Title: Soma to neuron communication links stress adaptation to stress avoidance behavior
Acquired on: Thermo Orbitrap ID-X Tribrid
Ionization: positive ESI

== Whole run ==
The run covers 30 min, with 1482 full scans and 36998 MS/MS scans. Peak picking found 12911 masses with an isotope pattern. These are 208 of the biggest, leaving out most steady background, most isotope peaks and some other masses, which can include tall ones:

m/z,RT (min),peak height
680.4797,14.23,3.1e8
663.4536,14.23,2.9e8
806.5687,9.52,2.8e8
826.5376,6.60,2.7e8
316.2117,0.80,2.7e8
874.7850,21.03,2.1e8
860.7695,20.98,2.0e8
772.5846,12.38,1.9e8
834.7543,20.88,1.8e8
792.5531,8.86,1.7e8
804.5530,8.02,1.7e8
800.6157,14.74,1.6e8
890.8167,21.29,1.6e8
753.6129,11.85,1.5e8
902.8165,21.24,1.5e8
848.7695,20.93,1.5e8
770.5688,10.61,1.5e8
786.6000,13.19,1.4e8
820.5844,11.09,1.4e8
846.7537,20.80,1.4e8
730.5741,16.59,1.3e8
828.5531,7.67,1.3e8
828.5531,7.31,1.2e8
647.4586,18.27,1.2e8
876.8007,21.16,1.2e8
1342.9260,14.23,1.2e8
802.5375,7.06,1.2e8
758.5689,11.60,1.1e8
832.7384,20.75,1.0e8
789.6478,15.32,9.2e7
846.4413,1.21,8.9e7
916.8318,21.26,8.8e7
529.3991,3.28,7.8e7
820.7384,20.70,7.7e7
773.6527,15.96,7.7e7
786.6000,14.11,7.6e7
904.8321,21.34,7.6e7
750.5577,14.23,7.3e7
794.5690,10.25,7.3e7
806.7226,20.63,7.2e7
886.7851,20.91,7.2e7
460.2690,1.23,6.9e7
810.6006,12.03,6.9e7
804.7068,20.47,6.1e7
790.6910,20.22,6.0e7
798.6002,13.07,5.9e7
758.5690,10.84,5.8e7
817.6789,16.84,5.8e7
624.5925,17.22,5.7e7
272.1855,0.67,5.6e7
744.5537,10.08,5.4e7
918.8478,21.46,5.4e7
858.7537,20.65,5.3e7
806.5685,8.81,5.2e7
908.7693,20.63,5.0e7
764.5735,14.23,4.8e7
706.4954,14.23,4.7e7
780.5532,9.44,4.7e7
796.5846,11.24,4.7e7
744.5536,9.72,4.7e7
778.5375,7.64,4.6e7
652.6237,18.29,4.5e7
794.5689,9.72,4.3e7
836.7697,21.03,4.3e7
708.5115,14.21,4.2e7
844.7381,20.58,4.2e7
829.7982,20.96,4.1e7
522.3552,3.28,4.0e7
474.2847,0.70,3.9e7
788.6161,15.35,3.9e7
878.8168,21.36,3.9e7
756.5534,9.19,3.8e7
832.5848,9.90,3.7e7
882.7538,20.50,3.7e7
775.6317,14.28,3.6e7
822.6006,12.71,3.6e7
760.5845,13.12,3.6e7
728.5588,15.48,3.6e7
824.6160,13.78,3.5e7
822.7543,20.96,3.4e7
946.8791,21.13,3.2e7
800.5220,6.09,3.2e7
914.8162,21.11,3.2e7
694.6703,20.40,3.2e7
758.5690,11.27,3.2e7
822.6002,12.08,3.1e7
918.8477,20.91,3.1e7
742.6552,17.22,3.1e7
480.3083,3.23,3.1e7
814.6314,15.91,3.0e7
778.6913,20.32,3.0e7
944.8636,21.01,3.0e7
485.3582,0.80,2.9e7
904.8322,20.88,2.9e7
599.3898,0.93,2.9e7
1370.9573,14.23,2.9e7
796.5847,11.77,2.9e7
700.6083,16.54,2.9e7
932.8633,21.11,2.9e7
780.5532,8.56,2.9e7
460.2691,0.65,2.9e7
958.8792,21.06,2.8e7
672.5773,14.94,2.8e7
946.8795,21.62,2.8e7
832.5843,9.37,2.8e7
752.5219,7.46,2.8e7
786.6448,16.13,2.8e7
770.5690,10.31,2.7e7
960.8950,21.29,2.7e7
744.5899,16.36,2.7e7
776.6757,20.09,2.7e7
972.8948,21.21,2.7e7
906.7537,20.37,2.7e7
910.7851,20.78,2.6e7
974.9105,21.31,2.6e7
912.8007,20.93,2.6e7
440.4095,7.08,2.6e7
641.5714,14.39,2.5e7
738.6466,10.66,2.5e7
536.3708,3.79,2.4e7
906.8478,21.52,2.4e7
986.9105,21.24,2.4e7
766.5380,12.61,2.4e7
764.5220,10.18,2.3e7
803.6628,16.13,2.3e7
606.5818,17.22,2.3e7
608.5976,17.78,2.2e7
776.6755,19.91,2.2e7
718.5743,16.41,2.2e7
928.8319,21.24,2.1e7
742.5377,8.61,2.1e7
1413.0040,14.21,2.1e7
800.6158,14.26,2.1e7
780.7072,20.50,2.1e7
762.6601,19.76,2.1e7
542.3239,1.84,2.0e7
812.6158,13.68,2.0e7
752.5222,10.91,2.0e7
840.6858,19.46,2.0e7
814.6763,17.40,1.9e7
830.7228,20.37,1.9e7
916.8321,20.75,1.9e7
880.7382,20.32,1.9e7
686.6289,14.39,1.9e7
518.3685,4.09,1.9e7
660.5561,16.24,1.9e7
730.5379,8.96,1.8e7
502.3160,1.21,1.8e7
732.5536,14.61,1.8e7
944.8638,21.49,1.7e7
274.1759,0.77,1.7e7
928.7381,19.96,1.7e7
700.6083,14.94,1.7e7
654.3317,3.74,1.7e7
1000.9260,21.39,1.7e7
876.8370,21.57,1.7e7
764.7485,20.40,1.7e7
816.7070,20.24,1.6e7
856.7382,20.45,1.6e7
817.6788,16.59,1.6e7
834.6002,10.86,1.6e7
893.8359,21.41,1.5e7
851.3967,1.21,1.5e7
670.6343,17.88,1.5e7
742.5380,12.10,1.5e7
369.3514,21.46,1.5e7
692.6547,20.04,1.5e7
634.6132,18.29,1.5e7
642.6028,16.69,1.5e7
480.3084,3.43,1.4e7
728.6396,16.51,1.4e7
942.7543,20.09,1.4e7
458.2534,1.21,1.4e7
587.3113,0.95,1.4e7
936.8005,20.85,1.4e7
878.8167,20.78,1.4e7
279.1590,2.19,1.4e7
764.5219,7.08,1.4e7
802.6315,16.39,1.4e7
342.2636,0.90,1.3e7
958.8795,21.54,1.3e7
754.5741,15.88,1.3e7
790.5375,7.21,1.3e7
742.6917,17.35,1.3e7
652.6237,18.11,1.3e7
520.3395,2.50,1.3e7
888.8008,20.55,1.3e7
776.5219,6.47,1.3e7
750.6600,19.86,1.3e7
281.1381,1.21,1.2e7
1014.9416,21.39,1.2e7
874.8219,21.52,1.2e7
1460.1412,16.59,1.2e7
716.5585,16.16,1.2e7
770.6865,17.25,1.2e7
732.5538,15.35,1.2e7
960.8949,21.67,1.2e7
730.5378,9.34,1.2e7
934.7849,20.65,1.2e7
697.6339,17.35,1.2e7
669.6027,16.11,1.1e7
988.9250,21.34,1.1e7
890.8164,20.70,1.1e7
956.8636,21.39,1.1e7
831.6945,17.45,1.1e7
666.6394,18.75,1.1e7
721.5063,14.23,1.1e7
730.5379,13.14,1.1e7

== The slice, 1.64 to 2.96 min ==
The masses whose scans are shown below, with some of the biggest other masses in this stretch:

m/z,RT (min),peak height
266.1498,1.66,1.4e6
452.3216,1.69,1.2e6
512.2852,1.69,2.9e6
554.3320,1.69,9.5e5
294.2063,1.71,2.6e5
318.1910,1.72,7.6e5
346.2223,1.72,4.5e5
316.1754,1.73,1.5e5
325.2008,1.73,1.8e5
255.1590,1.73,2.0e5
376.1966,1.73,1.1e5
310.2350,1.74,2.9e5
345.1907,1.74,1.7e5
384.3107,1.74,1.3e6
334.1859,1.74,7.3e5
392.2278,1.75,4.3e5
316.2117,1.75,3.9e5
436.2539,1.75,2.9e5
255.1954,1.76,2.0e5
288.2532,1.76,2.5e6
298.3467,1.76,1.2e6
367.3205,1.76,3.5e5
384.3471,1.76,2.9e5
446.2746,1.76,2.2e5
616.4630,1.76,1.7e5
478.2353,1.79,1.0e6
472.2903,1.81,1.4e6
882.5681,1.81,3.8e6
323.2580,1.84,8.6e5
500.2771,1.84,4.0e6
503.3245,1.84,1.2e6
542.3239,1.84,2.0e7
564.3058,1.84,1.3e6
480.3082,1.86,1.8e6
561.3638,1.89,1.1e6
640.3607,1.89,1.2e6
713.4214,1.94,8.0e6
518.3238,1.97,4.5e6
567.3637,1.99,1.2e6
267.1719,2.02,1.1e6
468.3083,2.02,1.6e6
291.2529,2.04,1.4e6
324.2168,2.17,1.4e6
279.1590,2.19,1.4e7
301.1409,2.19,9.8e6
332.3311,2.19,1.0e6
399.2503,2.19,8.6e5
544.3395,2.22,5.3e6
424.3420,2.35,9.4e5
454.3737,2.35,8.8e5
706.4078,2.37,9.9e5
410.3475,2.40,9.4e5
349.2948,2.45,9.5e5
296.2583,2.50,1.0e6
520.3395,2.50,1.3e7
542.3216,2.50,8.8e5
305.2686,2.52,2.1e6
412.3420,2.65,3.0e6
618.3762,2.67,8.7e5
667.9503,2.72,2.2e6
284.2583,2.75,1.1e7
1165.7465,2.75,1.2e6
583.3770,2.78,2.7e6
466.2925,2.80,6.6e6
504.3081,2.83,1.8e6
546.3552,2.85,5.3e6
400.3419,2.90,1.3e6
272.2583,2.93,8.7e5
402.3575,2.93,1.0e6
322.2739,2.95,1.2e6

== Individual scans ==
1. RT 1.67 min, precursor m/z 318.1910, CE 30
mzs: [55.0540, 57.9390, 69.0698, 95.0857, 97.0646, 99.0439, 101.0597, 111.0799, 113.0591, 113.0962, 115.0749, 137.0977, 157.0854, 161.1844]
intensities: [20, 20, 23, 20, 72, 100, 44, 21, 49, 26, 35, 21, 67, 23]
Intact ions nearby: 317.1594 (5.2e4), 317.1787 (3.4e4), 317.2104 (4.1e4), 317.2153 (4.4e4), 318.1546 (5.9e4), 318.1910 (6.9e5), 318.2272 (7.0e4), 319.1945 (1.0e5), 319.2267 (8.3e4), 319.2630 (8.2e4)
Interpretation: Best ion formula, uncertain: C15H28NO6+. Estimated probability 0.87.
Peak assignments:
m/z 55.0540 C4H7+
m/z 69.0698 C5H9+
m/z 95.0857 C7H11+
m/z 97.0646 C6H9O+
m/z 99.0439 C5H7O2+
m/z 101.0597 C5H9O2+
m/z 111.0799 C7H11O+
m/z 113.0591 C6H9O2+
m/z 113.0962 C7H13O+
m/z 115.0749 C6H11O2+
m/z 157.0854 C8H13O3+ (C7H15NO3 lost)

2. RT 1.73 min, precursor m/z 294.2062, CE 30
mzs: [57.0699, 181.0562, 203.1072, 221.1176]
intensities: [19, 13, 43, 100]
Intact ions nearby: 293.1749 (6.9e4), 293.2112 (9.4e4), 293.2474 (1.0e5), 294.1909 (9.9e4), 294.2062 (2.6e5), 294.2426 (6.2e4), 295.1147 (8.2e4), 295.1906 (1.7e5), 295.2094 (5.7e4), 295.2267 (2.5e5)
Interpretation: Ion formula C17H28NO3+; adduct and structure open. Estimated probability 1.00.
Peak assignments:
m/z 57.0699 C4H9+
m/z 221.1176 C13H17O3+ (C4H11N lost)

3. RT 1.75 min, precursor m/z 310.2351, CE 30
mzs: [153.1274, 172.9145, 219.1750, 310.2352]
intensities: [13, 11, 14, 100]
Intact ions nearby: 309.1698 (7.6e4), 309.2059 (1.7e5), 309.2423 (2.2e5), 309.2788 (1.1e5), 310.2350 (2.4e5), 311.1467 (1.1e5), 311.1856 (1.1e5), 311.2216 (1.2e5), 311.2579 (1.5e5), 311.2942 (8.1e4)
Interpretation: Ion formula C16H33NNaO3+; adduct and structure open. This ion alone may not settle the call.

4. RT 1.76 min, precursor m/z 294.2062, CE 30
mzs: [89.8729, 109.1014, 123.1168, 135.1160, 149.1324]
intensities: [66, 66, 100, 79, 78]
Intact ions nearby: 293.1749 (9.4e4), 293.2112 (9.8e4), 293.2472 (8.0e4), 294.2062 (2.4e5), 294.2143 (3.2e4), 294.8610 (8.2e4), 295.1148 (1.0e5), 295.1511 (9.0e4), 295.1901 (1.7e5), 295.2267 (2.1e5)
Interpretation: Ion formula C17H28NO3+; adduct and structure open. Estimated probability 0.97.
Peak assignments:
m/z 109.1014 C8H13+ (C9H15NO3 lost)
m/z 123.1168 C9H15+ (C8H13NO3 lost)
m/z 135.1160 C10H15+ (C7H13NO3 lost)
m/z 149.1324 C11H17+ (C6H11NO3 lost)

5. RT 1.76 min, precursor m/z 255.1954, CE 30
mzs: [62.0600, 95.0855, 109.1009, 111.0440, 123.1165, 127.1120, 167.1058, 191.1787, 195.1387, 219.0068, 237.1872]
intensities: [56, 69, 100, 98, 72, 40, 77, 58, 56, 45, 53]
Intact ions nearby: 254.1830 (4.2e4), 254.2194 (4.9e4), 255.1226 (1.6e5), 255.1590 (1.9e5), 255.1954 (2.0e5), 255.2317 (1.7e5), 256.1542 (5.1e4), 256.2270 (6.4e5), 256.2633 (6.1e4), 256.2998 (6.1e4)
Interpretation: Ion formula C15H27O3+; adduct and structure open. Estimated probability 1.00.
Peak assignments:
m/z 95.0855 C7H11+ (C8H16O3 lost)
m/z 109.1009 C8H13+ (C7H14O3 lost)
m/z 111.0440 C6H7O2+ (C9H20O lost)
m/z 123.1165 C9H15+ (C6H12O3 lost)
m/z 127.1120 C8H15O+ (C7H12O2 lost)
m/z 167.1058 C10H15O2+ (C5H12O lost)
m/z 191.1787 C14H23+ (CH2O2 + H2O lost)

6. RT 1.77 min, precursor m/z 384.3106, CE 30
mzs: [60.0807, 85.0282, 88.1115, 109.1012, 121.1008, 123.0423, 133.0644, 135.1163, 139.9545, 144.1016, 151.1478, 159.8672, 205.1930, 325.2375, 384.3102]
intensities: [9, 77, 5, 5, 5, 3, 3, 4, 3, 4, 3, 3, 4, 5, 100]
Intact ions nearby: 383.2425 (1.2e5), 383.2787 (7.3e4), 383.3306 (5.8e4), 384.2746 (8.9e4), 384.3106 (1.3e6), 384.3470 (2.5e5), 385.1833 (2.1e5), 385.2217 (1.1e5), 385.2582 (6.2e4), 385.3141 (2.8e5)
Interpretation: Level 3: CAR 15:1 | C22H41NO4 | [M+H]+. The chain is known only by its carbons and double bonds.
Peak assignments:
m/z 60.0807 C3H10N+
m/z 85.0282 C4H5O2+
m/z 88.1115 C5H14N+
m/z 109.1012 C8H13+
m/z 121.1008 C9H13+
m/z 135.1163 C10H15+
m/z 144.1016 C7H14NO2+
m/z 151.1478 C11H19+
m/z 325.2375 C19H33O4+ (C3H9N lost)
m/z 384.3102 C22H42NO4+ precursor

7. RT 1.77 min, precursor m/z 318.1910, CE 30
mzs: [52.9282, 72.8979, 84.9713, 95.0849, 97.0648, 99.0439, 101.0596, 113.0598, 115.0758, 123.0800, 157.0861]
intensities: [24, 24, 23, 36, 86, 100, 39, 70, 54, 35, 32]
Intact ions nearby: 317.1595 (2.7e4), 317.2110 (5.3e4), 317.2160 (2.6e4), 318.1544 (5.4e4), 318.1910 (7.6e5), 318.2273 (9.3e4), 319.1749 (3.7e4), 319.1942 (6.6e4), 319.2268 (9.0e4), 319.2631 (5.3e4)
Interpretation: Best ion formula, uncertain: C15H28NO6+. Estimated probability 0.87.
Peak assignments:
m/z 95.0849 C7H11+
m/z 97.0648 C6H9O+
m/z 99.0439 C5H7O2+
m/z 101.0596 C5H9O2+
m/z 113.0598 C6H9O2+
m/z 115.0758 C6H11O2+
m/z 123.0800 C8H11O+ (C7H17NO5 lost)
m/z 157.0861 C8H13O3+ (C7H15NO3 lost)

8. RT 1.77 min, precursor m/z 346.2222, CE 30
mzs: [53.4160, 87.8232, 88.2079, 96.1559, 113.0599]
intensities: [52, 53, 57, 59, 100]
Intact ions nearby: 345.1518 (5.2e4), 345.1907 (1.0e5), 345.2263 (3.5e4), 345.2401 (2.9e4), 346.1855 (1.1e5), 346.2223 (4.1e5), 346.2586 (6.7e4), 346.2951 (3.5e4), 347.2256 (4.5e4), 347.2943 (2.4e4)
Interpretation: Ion formula C17H32NO6+; adduct and structure open. A better scan would help confirm this. Much of the strong signal is not assigned to this ion.

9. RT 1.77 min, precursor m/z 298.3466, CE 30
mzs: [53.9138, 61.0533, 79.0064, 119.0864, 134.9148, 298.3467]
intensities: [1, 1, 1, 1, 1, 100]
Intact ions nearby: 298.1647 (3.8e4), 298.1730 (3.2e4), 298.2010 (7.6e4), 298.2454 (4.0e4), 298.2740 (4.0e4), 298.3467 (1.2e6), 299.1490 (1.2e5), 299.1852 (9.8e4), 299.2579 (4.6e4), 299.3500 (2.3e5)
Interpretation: Best ion formula, uncertain: C20H44N+. A better scan would help confirm this.

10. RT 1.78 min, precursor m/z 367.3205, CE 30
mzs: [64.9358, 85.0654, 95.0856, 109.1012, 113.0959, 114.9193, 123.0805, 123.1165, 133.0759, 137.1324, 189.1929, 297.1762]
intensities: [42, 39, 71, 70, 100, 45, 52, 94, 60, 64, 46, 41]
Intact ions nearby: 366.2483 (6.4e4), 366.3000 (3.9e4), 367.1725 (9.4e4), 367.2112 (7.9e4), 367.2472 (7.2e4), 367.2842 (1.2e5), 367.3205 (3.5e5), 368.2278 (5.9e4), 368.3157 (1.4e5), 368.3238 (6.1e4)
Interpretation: Best ion formula, uncertain: C23H43O3+. A better scan would help confirm this. Estimated probability 0.81. The spectrum may be mixed.
Peak assignments:
m/z 85.0654 C5H9O+
m/z 95.0856 C7H11+
m/z 109.1012 C8H13+
m/z 113.0959 C7H13O+
m/z 123.0805 C8H11O+
m/z 123.1165 C9H15+
m/z 137.1324 C10H17+

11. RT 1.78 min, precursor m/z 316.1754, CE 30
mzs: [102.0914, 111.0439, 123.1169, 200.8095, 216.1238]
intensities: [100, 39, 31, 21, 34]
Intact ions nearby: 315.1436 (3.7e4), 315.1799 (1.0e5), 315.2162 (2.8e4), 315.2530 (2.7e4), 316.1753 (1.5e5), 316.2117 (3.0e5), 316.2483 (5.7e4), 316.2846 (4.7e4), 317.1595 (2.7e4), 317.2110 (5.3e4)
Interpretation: Best ion formula, uncertain: C15H26NO6+. Estimated probability 0.81. The spectrum may be mixed.
Peak assignments:
m/z 102.0914 C5H12NO+
m/z 111.0439 C6H7O2+
m/z 123.1169 C9H15+ (C6H11NO6 lost)

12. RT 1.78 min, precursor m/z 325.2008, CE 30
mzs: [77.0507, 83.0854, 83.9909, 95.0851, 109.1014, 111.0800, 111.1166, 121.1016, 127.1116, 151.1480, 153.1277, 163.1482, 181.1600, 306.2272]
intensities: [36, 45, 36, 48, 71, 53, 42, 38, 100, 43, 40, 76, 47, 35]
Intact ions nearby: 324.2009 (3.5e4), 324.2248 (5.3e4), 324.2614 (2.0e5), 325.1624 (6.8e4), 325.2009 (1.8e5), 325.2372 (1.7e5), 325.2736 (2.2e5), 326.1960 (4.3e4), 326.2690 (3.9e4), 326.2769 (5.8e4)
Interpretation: Best ion formula, uncertain: C18H29O5+. A better scan would help confirm this. Estimated probability 0.80. The spectrum may be mixed.
Ranked candidates for C18H28O5 [M+H]+:
Hymeglusin, CC(=CC(=O)O)C=C(C)CC(C)CCCCC1OC(=O)C1CO 0.13
something else 0.87
Peak assignments:
m/z 83.0854 C6H11+
m/z 95.0851 C7H11+
m/z 109.1014 C8H13+
m/z 111.0800 C7H11O+
m/z 111.1166 C8H15+
m/z 121.1016 C9H13+
m/z 127.1116 C8H15O+ (C10H14O4 lost)
m/z 151.1480 C11H19+ (C7H10O5 lost)
m/z 153.1277 C10H17O+ (C8H12O4 lost)
m/z 163.1482 C12H19+ (C6H10O5 lost)

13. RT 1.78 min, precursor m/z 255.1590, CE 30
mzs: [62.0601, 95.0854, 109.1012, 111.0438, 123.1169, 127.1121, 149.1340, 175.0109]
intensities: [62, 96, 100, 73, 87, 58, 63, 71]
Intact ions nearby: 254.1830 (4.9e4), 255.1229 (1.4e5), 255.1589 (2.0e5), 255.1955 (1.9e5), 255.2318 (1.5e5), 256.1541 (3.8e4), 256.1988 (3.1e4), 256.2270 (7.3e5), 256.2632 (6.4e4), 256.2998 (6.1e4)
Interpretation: Best ion formula, uncertain: C14H23O4+. A better scan would help confirm this. Estimated probability 0.80. The spectrum may be mixed.
Peak assignments:
m/z 95.0854 C7H11+ (C7H12O4 lost)
m/z 109.1012 C8H13+ (C6H10O4 lost)
m/z 111.0438 C6H7O2+ (C8H16O2 lost)
m/z 123.1169 C9H15+ (C5H8O4 lost)
m/z 127.1121 C8H15O+ (C6H8O3 lost)

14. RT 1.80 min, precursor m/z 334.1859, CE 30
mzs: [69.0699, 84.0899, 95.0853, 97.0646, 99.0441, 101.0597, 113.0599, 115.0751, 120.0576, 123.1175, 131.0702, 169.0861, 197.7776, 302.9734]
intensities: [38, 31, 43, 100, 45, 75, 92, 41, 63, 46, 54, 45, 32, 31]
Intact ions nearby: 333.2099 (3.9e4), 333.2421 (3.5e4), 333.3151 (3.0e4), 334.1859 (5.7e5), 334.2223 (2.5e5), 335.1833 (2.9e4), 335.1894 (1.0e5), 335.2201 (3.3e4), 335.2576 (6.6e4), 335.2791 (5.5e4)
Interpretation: Ion C15H28NO7+, likely [M+NH4]+ of C15H24O7; structure open. A better scan would help confirm this. Estimated probability 0.75.
Peak assignments:
m/z 69.0699 C5H9+
m/z 95.0853 C7H11+
m/z 97.0646 C6H9O+
m/z 99.0441 C5H7O2+
m/z 101.0597 C5H9O2+
m/z 113.0599 C6H9O2+
m/z 115.0751 C6H11O2+
m/z 120.0576 C8H8O+•
m/z 123.1175 C9H15+
m/z 131.0702 C6H11O3+
m/z 169.0861 C9H13O3+ (C6H15NO4 lost)

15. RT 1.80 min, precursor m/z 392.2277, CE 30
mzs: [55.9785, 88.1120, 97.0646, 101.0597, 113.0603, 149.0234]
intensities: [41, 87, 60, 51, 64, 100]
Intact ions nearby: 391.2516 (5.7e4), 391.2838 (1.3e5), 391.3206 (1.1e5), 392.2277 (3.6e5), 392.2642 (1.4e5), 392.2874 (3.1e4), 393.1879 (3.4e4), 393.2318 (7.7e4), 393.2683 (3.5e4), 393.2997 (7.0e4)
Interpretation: Best ion formula, uncertain: C18H34NO8+. Estimated probability 0.55.
Peak assignments:
m/z 88.1120 C5H14N+
m/z 97.0646 C6H9O+
m/z 101.0597 C5H9O2+
m/z 113.0603 C6H9O2+
m/z 149.0234 C8H5O3+

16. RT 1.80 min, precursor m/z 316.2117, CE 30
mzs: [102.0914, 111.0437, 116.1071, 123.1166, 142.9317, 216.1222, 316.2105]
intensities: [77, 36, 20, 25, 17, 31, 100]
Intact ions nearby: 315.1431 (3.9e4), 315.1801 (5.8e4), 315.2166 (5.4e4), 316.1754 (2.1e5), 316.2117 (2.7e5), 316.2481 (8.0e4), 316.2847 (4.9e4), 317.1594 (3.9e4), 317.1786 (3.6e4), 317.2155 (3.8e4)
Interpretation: Best ion formula, uncertain: C16H30NO5+. Estimated probability 0.65. The spectrum may be mixed.
Ranked candidates for C16H29NO5 [M+H]+:
COC(=O)CCC(=O)OCCN1C(C)(C)CC(O)CC1(C)C 0.39
something else 0.61
Peak assignments:
m/z 102.0914 C5H12NO+
m/z 111.0437 C6H7O2+
m/z 116.1071 C6H14NO+
m/z 123.1166 C9H15+ (C7H15NO5 lost)
m/z 216.1222 C10H18NO4+ (C6H12O lost)
m/z 316.2105 C16H30NO5+ precursor

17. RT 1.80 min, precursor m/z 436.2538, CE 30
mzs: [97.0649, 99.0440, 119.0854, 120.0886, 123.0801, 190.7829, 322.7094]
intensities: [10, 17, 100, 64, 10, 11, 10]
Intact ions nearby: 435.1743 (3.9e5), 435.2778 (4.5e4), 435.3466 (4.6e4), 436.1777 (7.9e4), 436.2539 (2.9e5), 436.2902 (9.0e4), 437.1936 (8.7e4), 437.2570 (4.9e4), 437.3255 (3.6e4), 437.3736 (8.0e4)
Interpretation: Best ion formula, uncertain: C20H38NO9+. This spectrum alone may not be enough to confirm it. Estimated probability 0.55.
Peak assignments:
m/z 97.0649 C6H9O+
m/z 99.0440 C5H7O2+
m/z 119.0854 C9H11+
m/z 123.0801 C8H11O+

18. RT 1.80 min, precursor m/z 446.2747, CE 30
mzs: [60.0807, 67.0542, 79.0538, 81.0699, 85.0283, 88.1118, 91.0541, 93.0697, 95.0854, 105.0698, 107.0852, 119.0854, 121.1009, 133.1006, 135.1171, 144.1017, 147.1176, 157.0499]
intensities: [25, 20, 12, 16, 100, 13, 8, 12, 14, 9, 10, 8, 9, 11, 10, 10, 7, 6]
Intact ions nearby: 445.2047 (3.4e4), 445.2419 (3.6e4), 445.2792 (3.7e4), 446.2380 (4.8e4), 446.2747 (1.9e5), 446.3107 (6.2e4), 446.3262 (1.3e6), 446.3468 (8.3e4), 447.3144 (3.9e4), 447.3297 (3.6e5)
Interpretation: Ion C22H40NO8+, likely [M+H]+ of C22H39NO8; structure open. Estimated probability 0.90. Class: Fatty Acyls.
Peak assignments:
m/z 60.0807 C3H10N+
m/z 67.0542 C5H7+
m/z 79.0538 C6H7+
m/z 81.0699 C6H9+
m/z 85.0283 C4H5O2+
m/z 88.1118 C5H14N+
m/z 91.0541 C7H7+
m/z 93.0697 C7H9+
m/z 95.0854 C7H11+
m/z 105.0698 C8H9+
m/z 107.0852 C8H11+
m/z 119.0854 C9H11+
m/z 121.1009 C9H13+
m/z 133.1006 C10H13+
m/z 135.1171 C10H15+
m/z 144.1017 C7H14NO2+
m/z 157.0499 C7H9O4+

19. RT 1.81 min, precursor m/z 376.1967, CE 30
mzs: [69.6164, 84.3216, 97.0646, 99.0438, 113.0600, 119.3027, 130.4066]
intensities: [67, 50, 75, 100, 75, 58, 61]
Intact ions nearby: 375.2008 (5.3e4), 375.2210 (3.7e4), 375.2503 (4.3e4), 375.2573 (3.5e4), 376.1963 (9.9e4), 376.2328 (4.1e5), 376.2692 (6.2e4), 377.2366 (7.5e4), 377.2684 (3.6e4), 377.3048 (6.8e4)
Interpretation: Best ion formula, uncertain: C17H30NO8+. A better scan would help confirm this. Estimated probability 0.84. The spectrum may be mixed.
Peak assignments:
m/z 97.0646 C6H9O+
m/z 99.0438 C5H7O2+
m/z 113.0600 C6H9O2+

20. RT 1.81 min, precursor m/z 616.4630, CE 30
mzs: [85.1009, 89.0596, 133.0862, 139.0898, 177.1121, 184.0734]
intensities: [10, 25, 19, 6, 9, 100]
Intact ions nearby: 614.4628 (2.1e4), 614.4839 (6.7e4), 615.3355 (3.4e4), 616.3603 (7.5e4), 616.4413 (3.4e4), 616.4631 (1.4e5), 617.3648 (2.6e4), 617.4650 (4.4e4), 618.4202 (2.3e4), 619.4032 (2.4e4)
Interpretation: By mass alone: 89.0596 C4H9O2+, 85.1009 C6H13+.

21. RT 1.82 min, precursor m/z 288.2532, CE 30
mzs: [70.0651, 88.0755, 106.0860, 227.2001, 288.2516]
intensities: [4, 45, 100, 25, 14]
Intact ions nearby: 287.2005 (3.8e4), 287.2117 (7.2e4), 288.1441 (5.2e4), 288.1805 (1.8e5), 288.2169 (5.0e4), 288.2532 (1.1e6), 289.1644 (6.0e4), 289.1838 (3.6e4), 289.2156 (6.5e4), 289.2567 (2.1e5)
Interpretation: [M+H]+ of C16H33NO3: Lauryl diethanolamide, CCCCCCCCCCCC(=O)N(CCO)CCO, or an isomer much like it. Estimated probability 0.99. Class: Fatty Acyls.
Ranked candidates for C16H33NO3 [M+H]+:
Lauryl diethanolamide, CCCCCCCCCCCC(=O)N(CCO)CCO 0.16
something else 0.84
Peak assignments:
m/z 88.0755 C4H10NO+
m/z 106.0860 C4H12NO2+ (C12H22O lost)
m/z 227.2001 C14H27O2+ (C2H7NO lost)
m/z 288.2516 C16H34NO3+ precursor

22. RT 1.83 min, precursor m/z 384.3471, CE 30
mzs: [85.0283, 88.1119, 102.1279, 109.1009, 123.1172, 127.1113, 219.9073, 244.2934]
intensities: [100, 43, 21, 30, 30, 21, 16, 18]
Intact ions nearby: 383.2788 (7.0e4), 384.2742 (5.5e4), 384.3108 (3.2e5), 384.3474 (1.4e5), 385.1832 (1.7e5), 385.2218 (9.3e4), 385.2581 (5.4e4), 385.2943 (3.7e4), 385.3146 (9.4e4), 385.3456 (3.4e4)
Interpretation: Best ion formula, uncertain: C23H46NO3+. Estimated probability 0.64. The spectrum may be mixed.
Peak assignments:
m/z 85.0283 C4H5O2+
m/z 88.1119 C5H14N+
m/z 102.1279 C6H16N+
m/z 109.1009 C8H13+
m/z 123.1172 C9H15+
m/z 127.1113 C8H15O+

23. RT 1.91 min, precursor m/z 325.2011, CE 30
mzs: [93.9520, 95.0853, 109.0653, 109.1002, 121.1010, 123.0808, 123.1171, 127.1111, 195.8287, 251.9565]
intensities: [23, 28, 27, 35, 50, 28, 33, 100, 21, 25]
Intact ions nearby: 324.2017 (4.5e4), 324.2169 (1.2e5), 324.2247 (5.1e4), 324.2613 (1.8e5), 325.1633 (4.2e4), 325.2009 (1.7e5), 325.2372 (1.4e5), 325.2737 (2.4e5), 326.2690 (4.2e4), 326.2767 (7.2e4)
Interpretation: Best ion formula, uncertain: C18H29O5+. Estimated probability 0.82. The spectrum may be mixed.
Ranked candidates for C18H28O5 [M+H]+:
Hymeglusin, CC(=CC(=O)O)C=C(C)CC(C)CCCCC1OC(=O)C1CO 0.18
something else 0.82
Peak assignments:
m/z 95.0853 C7H11+
m/z 109.0653 C7H9O+
m/z 109.1002 C8H13+
m/z 121.1010 C9H13+
m/z 123.0808 C8H11O+
m/z 123.1171 C9H15+
m/z 127.1111 C8H15O+ (C10H14O4 lost)

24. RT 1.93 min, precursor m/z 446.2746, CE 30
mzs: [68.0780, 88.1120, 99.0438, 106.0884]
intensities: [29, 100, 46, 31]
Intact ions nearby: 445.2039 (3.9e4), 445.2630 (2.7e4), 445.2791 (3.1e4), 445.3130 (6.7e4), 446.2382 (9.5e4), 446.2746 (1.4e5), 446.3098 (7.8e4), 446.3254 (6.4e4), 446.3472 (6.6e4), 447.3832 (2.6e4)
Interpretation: Ion C22H40NO8+, likely [M+H]+ of C22H39NO8; structure open. A better scan would help confirm this. Estimated probability 0.84. The spectrum may be mixed.
Peak assignments:
m/z 88.1120 C5H14N+
m/z 99.0438 C5H7O2+

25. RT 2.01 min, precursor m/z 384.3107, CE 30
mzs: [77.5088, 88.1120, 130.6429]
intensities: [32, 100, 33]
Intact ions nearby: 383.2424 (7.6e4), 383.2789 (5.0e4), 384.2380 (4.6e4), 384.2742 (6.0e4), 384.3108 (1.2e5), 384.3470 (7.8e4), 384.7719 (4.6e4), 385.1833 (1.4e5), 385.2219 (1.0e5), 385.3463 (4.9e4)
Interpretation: Ion formula C22H42NO4+; adduct and structure open. A better scan would help confirm this. Estimated probability 0.91. The spectrum may be mixed.
Peak assignments:
m/z 88.1120 C5H14N+

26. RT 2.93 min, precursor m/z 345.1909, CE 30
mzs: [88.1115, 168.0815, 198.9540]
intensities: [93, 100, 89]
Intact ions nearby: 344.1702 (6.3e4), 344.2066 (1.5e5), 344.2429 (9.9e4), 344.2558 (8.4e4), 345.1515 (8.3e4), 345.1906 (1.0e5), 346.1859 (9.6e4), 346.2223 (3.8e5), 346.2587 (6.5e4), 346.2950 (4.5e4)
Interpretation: Best ion formula, uncertain: C17H29O7+. This ion alone may not settle the call. Much of the strong signal is not assigned to this ion. The spectrum may be mixed.

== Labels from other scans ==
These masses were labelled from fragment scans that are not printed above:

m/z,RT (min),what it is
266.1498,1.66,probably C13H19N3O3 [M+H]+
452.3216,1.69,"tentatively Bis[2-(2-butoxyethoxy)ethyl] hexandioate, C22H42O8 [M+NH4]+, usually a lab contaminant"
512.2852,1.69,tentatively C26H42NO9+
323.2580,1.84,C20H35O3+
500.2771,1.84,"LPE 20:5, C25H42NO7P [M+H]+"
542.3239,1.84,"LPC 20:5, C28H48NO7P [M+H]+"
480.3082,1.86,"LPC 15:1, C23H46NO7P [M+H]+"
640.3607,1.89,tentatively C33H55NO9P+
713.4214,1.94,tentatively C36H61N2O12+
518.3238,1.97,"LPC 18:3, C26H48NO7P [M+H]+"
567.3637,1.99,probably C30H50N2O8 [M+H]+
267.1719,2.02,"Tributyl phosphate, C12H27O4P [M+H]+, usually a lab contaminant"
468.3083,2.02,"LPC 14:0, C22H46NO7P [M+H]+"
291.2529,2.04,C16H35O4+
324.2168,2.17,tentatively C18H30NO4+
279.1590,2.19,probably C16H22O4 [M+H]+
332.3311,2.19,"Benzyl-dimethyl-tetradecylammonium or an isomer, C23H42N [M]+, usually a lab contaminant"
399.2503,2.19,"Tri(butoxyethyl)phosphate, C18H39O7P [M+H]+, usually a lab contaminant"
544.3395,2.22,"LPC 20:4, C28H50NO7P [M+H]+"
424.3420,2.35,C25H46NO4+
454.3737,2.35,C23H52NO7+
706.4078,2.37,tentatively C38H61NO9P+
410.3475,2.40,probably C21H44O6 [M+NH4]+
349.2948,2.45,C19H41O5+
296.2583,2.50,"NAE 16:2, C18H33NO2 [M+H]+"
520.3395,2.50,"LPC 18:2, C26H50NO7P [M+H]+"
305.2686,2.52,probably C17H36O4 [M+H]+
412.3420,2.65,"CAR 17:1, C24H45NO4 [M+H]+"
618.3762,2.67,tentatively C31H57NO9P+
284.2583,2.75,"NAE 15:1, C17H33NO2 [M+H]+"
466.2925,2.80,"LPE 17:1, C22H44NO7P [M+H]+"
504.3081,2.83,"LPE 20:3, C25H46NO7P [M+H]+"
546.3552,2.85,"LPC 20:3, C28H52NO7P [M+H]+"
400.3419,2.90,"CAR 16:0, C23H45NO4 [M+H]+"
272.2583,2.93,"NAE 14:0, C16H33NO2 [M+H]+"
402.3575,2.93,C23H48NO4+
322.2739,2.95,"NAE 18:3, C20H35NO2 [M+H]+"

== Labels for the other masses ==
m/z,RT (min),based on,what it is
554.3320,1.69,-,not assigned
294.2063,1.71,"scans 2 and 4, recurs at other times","C17H28NO3+ (perhaps background, or a peak's tail)"
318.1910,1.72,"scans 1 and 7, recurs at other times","tentatively C15H28NO6+ (perhaps background, or a peak's tail)"
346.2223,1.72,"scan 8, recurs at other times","probably C17H32NO6+ (the spectrum may be mixed) (perhaps background, or a peak's tail)"
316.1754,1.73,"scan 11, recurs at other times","tentatively C15H26NO6+ (the spectrum may be mixed) (perhaps background, or a peak's tail)"
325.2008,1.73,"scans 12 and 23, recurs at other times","tentatively C18H29O5+ (the spectrum may be mixed) (perhaps background, or a peak's tail)"
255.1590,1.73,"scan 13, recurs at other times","tentatively C14H23O4+ (the spectrum may be mixed) (perhaps background, or a peak's tail)"
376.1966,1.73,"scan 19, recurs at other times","tentatively C17H30NO8+ (the spectrum may be mixed) (perhaps background, or a peak's tail)"
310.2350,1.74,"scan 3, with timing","probably [M+Na]+ of the molecule that gives 288.2532 (Lauryl diethanolamide or an isomer), usually a lab contaminant"
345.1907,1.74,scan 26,tentatively C17H29O7+ (the spectrum may be mixed)
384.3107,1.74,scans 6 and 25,"CAR 15:1, C22H41NO4 [M+H]+"
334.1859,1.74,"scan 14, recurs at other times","probably C15H24O7 [M+NH4]+ (perhaps background, or a peak's tail)"
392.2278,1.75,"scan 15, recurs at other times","tentatively C18H34NO8+ (perhaps background, or a peak's tail)"
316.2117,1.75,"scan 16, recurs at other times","tentatively C16H30NO5+ (the spectrum may be mixed) (perhaps background, or a peak's tail)"
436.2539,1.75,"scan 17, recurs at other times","tentatively C20H38NO9+ (perhaps background, or a peak's tail)"
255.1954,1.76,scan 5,C15H27O3+
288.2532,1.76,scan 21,"Lauryl diethanolamide or an isomer, C16H33NO3 [M+H]+, usually a lab contaminant"
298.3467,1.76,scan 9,tentatively C20H44N+
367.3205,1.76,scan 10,tentatively C23H43O3+ (the spectrum may be mixed)
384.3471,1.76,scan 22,tentatively C23H46NO3+ (the spectrum may be mixed)
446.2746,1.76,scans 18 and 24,probably C22H39NO8 [M+H]+
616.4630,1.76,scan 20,not assigned
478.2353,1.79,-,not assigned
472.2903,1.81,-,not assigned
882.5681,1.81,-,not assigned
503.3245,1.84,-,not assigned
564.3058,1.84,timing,probably [M+Na]+ of the molecule that gives 542.3239 (LPC 20:5)
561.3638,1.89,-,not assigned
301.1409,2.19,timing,probably [M+Na]+ of the molecule that gives 279.1590 (C16H22O4)
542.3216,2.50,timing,probably [M+Na]+ of the molecule that gives 520.3395 (LPC 18:2)
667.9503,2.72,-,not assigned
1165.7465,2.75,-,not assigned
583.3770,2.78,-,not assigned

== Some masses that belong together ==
- At 1.76 min, 2 masses probably come from one molecule, Lauryl diethanolamide or an isomer (C16H33NO3), usually a lab contaminant: 288.2532 [M+H]+ and 310.2350 [M+Na]+.
- At 1.84 min, 2 masses probably come from one molecule, LPC 20:5 (C28H48NO7P): 542.3239 [M+H]+ and 564.3058 [M+Na]+.
- At 2.19 min, 2 masses probably come from one molecule, C16H22O4: 279.1590 [M+H]+ and 301.1409 [M+Na]+.
- At 2.50 min, 2 masses probably come from one molecule, LPC 18:2 (C26H50NO7P): 520.3395 [M+H]+ and 542.3216 [M+Na]+.